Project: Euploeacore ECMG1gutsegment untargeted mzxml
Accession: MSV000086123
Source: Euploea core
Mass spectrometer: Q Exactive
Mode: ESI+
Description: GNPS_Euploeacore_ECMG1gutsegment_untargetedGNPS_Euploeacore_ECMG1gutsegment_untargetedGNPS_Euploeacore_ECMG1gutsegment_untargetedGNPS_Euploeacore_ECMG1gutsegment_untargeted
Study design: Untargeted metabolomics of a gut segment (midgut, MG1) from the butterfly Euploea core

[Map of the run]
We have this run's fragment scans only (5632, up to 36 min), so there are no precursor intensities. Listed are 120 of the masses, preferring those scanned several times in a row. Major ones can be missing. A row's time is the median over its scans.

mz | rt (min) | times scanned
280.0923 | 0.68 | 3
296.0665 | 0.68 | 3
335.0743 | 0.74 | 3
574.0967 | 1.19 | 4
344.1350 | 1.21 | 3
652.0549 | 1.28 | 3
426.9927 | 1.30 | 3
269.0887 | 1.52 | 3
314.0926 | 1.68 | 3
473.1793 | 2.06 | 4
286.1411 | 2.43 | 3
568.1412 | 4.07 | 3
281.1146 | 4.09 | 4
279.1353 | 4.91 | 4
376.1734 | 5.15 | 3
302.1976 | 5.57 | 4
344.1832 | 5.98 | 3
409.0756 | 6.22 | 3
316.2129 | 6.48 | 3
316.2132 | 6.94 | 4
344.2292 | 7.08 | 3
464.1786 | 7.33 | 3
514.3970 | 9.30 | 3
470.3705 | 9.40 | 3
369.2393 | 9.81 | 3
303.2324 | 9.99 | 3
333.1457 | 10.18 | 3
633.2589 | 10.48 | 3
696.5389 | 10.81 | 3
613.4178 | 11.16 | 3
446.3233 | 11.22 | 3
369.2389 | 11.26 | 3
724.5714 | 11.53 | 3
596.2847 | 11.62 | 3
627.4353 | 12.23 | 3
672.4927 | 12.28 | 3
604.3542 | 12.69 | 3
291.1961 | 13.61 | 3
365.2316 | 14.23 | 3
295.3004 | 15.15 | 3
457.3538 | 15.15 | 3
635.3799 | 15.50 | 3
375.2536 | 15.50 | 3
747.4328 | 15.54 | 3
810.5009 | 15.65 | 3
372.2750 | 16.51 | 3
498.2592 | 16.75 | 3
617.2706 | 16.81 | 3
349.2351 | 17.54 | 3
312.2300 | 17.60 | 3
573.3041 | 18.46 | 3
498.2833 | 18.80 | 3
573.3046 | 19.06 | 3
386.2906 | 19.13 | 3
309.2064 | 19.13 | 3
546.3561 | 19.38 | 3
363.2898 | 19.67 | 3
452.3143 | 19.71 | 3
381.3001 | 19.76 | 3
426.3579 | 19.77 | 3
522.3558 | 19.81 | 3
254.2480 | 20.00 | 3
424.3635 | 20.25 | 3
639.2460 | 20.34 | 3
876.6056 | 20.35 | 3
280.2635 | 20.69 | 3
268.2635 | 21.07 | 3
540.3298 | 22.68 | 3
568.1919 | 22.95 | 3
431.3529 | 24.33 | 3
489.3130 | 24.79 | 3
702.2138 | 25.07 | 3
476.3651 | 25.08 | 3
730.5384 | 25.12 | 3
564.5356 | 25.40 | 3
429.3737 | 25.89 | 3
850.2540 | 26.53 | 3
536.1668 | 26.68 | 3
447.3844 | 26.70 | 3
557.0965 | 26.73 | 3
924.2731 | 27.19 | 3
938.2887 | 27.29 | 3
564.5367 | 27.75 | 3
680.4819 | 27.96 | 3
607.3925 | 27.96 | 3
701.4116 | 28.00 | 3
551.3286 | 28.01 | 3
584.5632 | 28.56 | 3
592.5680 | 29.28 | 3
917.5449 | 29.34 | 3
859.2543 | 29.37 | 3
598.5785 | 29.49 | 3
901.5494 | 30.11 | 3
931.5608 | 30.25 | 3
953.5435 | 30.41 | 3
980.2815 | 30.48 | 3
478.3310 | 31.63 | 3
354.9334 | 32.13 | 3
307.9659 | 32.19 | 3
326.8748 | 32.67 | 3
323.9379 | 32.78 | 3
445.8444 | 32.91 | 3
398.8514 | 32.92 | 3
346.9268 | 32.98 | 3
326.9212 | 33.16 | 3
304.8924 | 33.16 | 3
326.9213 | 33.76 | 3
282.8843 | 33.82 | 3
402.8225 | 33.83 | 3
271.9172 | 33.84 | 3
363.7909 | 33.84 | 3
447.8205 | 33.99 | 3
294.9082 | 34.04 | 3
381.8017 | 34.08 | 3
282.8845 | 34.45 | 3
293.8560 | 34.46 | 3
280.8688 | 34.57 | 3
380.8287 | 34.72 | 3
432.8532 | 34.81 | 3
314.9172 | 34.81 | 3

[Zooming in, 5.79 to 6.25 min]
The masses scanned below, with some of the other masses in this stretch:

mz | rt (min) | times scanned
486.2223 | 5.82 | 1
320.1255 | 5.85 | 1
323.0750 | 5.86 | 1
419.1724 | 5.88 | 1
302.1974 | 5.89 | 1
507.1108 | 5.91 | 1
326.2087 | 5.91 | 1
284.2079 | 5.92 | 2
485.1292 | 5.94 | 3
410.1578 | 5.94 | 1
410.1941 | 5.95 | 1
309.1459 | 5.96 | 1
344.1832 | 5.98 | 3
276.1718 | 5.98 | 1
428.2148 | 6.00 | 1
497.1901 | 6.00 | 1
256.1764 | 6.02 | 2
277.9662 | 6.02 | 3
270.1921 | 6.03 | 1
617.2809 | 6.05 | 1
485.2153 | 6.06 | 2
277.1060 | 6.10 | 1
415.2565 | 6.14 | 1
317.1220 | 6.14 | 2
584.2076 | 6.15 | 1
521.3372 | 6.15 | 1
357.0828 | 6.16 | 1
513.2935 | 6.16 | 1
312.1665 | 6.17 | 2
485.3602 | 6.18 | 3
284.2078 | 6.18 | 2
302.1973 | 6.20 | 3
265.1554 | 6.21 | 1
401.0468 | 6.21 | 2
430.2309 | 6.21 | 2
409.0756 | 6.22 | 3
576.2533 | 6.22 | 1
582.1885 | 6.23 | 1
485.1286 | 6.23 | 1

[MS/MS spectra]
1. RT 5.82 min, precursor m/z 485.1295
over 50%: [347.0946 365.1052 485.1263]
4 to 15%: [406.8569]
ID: Ion C19H26NaO13+, likely [M+Na]+ of C19H26O13; structure open. Another ion of the same compound would help confirm this. Confidence 0.86.
Peaks: 347.0946 C12H20NaO10+ | 365.1052 C12H22NaO11+ | 485.1263 C19H26NaO13+ precursor

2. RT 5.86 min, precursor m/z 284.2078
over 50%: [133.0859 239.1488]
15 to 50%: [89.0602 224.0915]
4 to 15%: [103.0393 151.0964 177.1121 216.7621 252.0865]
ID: Tentatively 3,6,9,12,15-Pentaoxaheptadecan-1-ol, CCOCCOCCOCCOCCOCCO (C12H26O6, [M+NH4]+). Confidence 0.51. Class: Organooxygen compounds.
Ranked candidates for C12H26O6 [M+NH4]+: 3,6,9,12,15-Pentaoxaheptadecan-1-ol, CCOCCOCCOCCOCCOCCO (51%) | something else (49%)
Peaks: 89.0602 C4H9O2+ | 103.0393 C4H7O3+ | 133.0859 C6H13O3+ | 151.0964 C6H15O4+ | 239.1488 C10H23O6+ (C2H7N lost)

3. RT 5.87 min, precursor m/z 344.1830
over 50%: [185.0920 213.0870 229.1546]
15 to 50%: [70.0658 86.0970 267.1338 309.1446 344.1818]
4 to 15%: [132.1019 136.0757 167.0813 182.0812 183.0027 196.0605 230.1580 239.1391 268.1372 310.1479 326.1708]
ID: Tentatively Asp-Pro-Ile, CCC(C)C(NC(=O)C1CCCN1C(=O)C(N)CC(=O)O)C(=O)O or a related isomer (C15H25N3O6, [M+H]+). Confidence 0.52.
Ranked candidates for C15H25N3O6 [M+H]+: Asp-Pro-Ile, CCC(C)C(NC(=O)C1CCCN1C(=O)C(N)CC(=O)O)C(=O)O (34%) | Asp-Pro-Leu, CC(C)CC(NC(=O)C1CCCN1C(=O)C(N)CC(=O)O)C(=O)O (16%) | something else (50%)
Peaks: 70.0658 C4H8N+ | 86.0970 C5H12N+ | 132.1019 C6H14NO2+ | 136.0757 C8H10NO+ | 167.0813 C8H11N2O2+ | 182.0812 C9H12NO3+ | 185.0920 C8H13N2O3+ | 196.0605 C9H10NO4+ | 213.0870 C9H13N2O4+ | 229.1546 C11H21N2O3+ | 239.1391 C12H19N2O3+ | 267.1338 C13H19N2O4+ (C2H7NO2 lost) | 309.1446 C15H21N2O5+ (H2O + NH3 lost) | 326.1708 C15H24N3O5+ (H2O lost) | 344.1818 C15H26N3O6+ precursor

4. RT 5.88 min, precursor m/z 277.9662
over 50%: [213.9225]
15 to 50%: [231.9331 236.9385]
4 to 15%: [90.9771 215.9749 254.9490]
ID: Likely inorganic or metal-containing ion. Confidence 0.80.

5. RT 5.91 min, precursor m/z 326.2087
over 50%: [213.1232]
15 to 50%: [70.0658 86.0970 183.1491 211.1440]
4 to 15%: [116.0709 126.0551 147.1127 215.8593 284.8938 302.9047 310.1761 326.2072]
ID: Tentatively Ile-Pro-Pro, CCC(C)C(N)C(=O)N1CCCC1C(=O)N1CCCC1C(=O)O or a related isomer (C16H27N3O4, [M+H]+). Confidence 0.53. Class: Polypeptides.
Peaks: 70.0658 C4H8N+ | 86.0970 C5H12N+ | 116.0709 C5H10NO2+ | 126.0551 C6H8NO2+ | 147.1127 C6H15N2O2+ | 183.1491 C10H19N2O+ | 211.1440 C11H19N2O2+ | 213.1232 C10H17N2O3+ | 310.1761 C15H24N3O4+ (CH4 lost) | 326.2072 C16H28N3O4+ precursor

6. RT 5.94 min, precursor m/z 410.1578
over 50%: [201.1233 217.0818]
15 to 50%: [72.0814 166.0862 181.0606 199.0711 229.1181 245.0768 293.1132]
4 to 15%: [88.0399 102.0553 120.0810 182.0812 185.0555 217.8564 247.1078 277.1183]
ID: By mass alone: 120.0810 C8H10N+, 102.0553 C4H8NO2+, 88.0399 C3H6NO2+, 72.0814 C4H10N+.

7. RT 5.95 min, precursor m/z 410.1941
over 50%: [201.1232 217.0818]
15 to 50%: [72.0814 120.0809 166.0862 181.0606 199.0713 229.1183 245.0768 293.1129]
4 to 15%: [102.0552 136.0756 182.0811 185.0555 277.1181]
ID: Tentative composition C19H28N3O7+. Confidence 0.74.
Peaks: 72.0814 C4H10N+ | 102.0552 C4H8NO2+ | 120.0809 C8H10N+ | 136.0756 C8H10NO+ | 166.0862 C9H12NO2+ | 181.0606 C8H9N2O3+ | 182.0811 C9H12NO3+ | 185.0555 C7H9N2O4+ | 199.0713 C8H11N2O4+ | 201.1232 C9H17N2O3+ | 217.0818 C8H13N2O5+ | 229.1183 C10H17N2O4+ | 245.0768 C9H13N2O6+ | 277.1181 C14H17N2O4+ | 293.1129 C14H17N2O5+

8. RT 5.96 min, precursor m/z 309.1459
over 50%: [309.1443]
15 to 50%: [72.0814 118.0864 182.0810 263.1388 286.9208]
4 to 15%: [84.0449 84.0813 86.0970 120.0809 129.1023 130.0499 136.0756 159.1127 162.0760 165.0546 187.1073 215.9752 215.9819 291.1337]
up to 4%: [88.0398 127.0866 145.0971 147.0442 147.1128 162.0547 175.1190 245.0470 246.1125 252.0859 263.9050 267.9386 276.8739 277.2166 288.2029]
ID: Tentative composition C15H21N2O5+. The call may need more than this one scan. Confidence 0.60.
Peaks: 72.0814 C4H10N+ | 84.0449 C4H6NO+ | 84.0813 C5H10N+ | 86.0970 C5H12N+ | 88.0398 C3H6NO2+ | 118.0864 C5H12NO2+ | 120.0809 C8H10N+ | 127.0866 C6H11N2O+ | 129.1023 C6H13N2O+ | 130.0499 C5H8NO3+ | 136.0756 C8H10NO+ | 145.0971 C6H13N2O2+ | 147.0442 C9H7O2+ | 147.1128 C6H15N2O2+ | 159.1127 C7H15N2O2+ | 162.0547 C9H8NO2+ | 162.0760 C6H12NO4+ | 165.0546 C9H9O3+ | 182.0810 C9H12NO3+ | 187.1073 C8H15N2O3+ | 246.1125 C14H16NO3+ (CH5NO2 lost) | 252.0859 C12H14NO5+ (C3H7N lost) | 263.1388 C14H19N2O3+ (CH2O2 lost) | 291.1337 C15H19N2O4+ (H2O lost) | 309.1443 C15H21N2O5+ precursor

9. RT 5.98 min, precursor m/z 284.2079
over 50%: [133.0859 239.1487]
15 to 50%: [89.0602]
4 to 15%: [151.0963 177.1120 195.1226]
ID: Tentatively 3,6,9,12,15-Pentaoxaheptadecan-1-ol, CCOCCOCCOCCOCCOCCO (C12H26O6, [M+NH4]+). Confidence 0.55. Class: Organooxygen compounds.
Ranked candidates for C12H26O6 [M+NH4]+: 3,6,9,12,15-Pentaoxaheptadecan-1-ol, CCOCCOCCOCCOCCOCCO (55%) | something else (45%)
Peaks: 89.0602 C4H9O2+ | 133.0859 C6H13O3+ | 151.0963 C6H15O4+ | 195.1226 C8H19O5+ (C4H11NO lost) | 239.1487 C10H23O6+ (C2H7N lost)

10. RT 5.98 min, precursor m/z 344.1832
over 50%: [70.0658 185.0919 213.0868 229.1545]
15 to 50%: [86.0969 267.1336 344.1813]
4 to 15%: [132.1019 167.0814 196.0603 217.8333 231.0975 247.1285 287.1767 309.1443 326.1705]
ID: Tentatively Asp-Pro-Ile, CCC(C)C(NC(=O)C1CCCN1C(=O)C(N)CC(=O)O)C(=O)O or a related isomer (C15H25N3O6, [M+H]+). Confidence 0.52.
Ranked candidates for C15H25N3O6 [M+H]+: Asp-Pro-Ile, CCC(C)C(NC(=O)C1CCCN1C(=O)C(N)CC(=O)O)C(=O)O (24%) | Asp-Pro-Leu, CC(C)CC(NC(=O)C1CCCN1C(=O)C(N)CC(=O)O)C(=O)O (16%) | something else (60%)
Peaks: 70.0658 C4H8N+ | 86.0969 C5H12N+ | 132.1019 C6H14NO2+ | 167.0814 C8H11N2O2+ | 185.0919 C8H13N2O3+ | 196.0603 C9H10NO4+ | 213.0868 C9H13N2O4+ | 229.1545 C11H21N2O3+ | 231.0975 C9H15N2O5+ | 247.1285 C10H19N2O5+ (C5H7NO lost) | 267.1336 C13H19N2O4+ (C2H7NO2 lost) | 309.1443 C15H21N2O5+ (H2O + NH3 lost) | 326.1705 C15H24N3O5+ (H2O lost) | 344.1813 C15H26N3O6+ precursor

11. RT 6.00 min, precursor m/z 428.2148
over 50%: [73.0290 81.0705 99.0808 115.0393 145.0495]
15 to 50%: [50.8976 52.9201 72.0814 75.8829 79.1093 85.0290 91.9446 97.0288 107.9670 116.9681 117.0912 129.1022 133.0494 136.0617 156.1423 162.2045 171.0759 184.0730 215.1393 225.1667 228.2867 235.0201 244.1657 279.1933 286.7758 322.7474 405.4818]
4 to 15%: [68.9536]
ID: By mass alone: 171.0759 C7H11N2O3+, 117.0912 C6H13O2+, 115.0393 C5H7O3+, 99.0808 C6H11O+, 97.0288 C5H5O2+, 85.0290 C4H5O2+, 81.0705 C6H9+, 73.0290 C3H5O2+, 72.0814 C4H10N+.

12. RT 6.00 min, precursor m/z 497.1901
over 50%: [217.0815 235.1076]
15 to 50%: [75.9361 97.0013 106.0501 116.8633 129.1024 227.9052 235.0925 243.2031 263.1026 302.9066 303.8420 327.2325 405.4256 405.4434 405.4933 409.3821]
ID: By mass alone: 129.1024 C6H13N2O+, 106.0501 C3H8NO3+.

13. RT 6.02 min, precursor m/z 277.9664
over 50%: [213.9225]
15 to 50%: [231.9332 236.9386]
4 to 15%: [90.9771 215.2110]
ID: Likely inorganic or metal-containing ion. Confidence 0.80.

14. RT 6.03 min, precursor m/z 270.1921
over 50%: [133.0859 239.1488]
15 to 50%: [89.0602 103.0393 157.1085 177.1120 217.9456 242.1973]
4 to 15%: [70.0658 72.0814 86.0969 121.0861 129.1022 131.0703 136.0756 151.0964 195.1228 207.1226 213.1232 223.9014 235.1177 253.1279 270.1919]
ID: Tentatively 2,5,8,11,14-Pentaoxahexadecan-16-ol, COCCOCCOCCOCCOCCO (C11H24O6, [M+NH4]+). Confidence 0.56.
Ranked candidates for C11H24O6 [M+NH4]+: 2,5,8,11,14-Pentaoxahexadecan-16-ol, COCCOCCOCCOCCOCCO (56%) | something else (44%)
Peaks: 89.0602 C4H9O2+ | 103.0393 C4H7O3+ | 121.0861 C5H13O3+ | 131.0703 C6H11O3+ | 133.0859 C6H13O3+ | 151.0964 C6H15O4+ | 177.1120 C8H17O4+ | 195.1228 C8H19O5+ (C3H9NO lost) | 207.1226 C9H19O5+ | 239.1488 C10H23O6+ (CH5N lost) | 270.1919 C11H28NO6+ precursor

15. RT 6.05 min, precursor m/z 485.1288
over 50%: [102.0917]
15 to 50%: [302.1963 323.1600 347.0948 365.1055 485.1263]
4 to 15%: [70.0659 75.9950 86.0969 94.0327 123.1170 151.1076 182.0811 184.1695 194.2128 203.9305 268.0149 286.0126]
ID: By mass alone: 123.1170 C9H15+, 102.0917 C5H12NO+, 86.0969 C5H12N+, 70.0659 C4H8N+.

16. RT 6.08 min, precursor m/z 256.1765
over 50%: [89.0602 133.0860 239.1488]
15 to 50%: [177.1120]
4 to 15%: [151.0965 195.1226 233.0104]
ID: Best structure, with high confidence: pentaethylene glycol, OCCOCCOCCOCCOCCO (C10H22O6, [M+NH4]+). Confidence 0.90. Class: Organooxygen compounds.
Ranked candidates for C10H22O6 [M+NH4]+: pentaethylene glycol, OCCOCCOCCOCCOCCO (90%) | something else (10%)
Peaks: 89.0602 C4H9O2+ (piece *CCOCCO) | 133.0860 C6H13O3+ (piece *CCOCCOCCO) | 151.0965 C6H15O4+ (piece *OCCOCCOCCO) | 177.1120 C8H17O4+ (piece *CCOCCOCCOCCO) | 195.1226 C8H19O5+ (piece *OCCOCCOCCOCCO) | 239.1488 C10H23O6+ (NH3 lost)

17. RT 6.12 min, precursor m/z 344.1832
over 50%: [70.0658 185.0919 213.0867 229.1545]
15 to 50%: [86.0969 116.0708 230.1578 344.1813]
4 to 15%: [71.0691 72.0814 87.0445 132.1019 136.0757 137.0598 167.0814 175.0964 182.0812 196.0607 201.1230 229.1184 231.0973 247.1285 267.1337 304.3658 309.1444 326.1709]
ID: Tentatively Asp-Pro-Ile, CCC(C)C(NC(=O)C1CCCN1C(=O)C(N)CC(=O)O)C(=O)O or a related isomer (C15H25N3O6, [M+H]+). Confidence 0.52.
Ranked candidates for C15H25N3O6 [M+H]+: Asp-Pro-Ile, CCC(C)C(NC(=O)C1CCCN1C(=O)C(N)CC(=O)O)C(=O)O (24%) | Asp-Pro-Leu, CC(C)CC(NC(=O)C1CCCN1C(=O)C(N)CC(=O)O)C(=O)O (16%) | something else (60%)
Peaks: 70.0658 C4H8N+ | 72.0814 C4H10N+ | 86.0969 C5H12N+ | 87.0445 C4H7O2+ | 116.0708 C5H10NO2+ | 132.1019 C6H14NO2+ | 136.0757 C8H10NO+ | 137.0598 C8H9O2+ | 167.0814 C8H11N2O2+ | 175.0964 C8H15O4+ | 182.0812 C9H12NO3+ | 185.0919 C8H13N2O3+ | 196.0607 C9H10NO4+ | 201.1230 C9H17N2O3+ | 213.0867 C9H13N2O4+ | 229.1184 C10H17N2O4+ | 229.1545 C11H21N2O3+ | 231.0973 C9H15N2O5+ | 247.1285 C10H19N2O5+ (C5H7NO lost) | 267.1337 C13H19N2O4+ (C2H7NO2 lost) | 309.1444 C15H21N2O5+ (H2O + NH3 lost) | 326.1709 C15H24N3O5+ (H2O lost) | 344.1813 C15H26N3O6+ precursor

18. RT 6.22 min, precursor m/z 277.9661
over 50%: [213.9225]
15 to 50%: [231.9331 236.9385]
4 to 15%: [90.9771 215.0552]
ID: Likely inorganic or metal-containing ion. Confidence 0.80.

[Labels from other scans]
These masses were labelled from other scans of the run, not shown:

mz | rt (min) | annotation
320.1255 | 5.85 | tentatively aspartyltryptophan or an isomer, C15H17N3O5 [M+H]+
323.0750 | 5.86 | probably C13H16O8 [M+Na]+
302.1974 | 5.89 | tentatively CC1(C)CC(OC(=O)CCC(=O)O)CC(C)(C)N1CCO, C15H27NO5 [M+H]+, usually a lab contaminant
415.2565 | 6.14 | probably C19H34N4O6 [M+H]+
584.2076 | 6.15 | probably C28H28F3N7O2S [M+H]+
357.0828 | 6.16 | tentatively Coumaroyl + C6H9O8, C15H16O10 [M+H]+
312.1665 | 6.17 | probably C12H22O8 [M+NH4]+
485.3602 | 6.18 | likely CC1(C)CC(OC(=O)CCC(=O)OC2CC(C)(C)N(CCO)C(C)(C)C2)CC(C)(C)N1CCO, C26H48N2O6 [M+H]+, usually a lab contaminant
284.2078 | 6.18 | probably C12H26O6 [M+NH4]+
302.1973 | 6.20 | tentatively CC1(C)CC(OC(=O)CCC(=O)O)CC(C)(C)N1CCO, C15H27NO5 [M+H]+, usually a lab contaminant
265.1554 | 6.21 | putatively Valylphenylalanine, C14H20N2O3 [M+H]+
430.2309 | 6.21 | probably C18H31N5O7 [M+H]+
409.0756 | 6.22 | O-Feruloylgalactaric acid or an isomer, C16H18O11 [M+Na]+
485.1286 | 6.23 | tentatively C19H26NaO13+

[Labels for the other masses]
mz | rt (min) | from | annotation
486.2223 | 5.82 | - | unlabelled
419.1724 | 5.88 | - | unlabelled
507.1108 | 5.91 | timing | probably [M+2Na-H]+ of the molecule that gives 485.1292 (C19H26O13)
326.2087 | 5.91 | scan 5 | tentatively Ile-Pro-Pro or an isomer, C16H27N3O4 [M+H]+
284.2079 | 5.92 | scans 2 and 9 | tentatively 3,6,9,12,15-Pentaoxaheptadecan-1-ol, C12H26O6 [M+NH4]+, usually a lab contaminant
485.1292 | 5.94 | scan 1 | probably C19H26O13 [M+Na]+
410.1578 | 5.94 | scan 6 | unlabelled
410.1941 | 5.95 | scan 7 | tentatively C19H28N3O7+
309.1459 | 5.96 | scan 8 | tentatively C15H21N2O5+
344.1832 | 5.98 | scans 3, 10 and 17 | tentatively Asp-Pro-Ile or an isomer, C15H25N3O6 [M+H]+
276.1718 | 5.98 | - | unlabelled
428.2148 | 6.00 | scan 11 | unlabelled
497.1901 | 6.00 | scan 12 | unlabelled
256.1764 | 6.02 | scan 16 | pentaethylene glycol, C10H22O6 [M+NH4]+, usually a lab contaminant
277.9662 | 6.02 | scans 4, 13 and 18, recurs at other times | probably an inorganic or metal-containing ion (perhaps background, or a peak's tail)
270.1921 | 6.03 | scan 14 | tentatively 2,5,8,11,14-Pentaoxahexadecan-16-ol, C11H24O6 [M+NH4]+, usually a lab contaminant
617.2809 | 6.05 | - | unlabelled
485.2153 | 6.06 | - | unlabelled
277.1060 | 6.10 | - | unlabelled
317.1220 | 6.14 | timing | probably [M+Na]+ of the molecule that gives 312.1665 (C12H22O8)
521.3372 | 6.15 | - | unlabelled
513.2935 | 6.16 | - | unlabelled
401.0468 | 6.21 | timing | probably [M+2Na-H]+ of the molecule that gives 357.0828 (tentatively Coumaroyl + C6H9O8)
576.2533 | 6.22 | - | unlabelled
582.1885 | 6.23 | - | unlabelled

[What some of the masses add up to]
- At 5.94 min, 2 masses probably come from one molecule, C19H26O13: 485.1292 [M+Na]+ and 507.1108 [M+2Na-H]+.
- At 6.16 min, 2 masses probably come from one molecule, tentatively Coumaroyl + C6H9O8 (C15H16O10): 357.0828 [M+H]+ and 401.0468 [M+2Na-H]+.
- At 6.17 min, 2 masses probably come from one molecule, C12H22O8: 312.1665 [M+NH4]+ and 317.1220 [M+Na]+.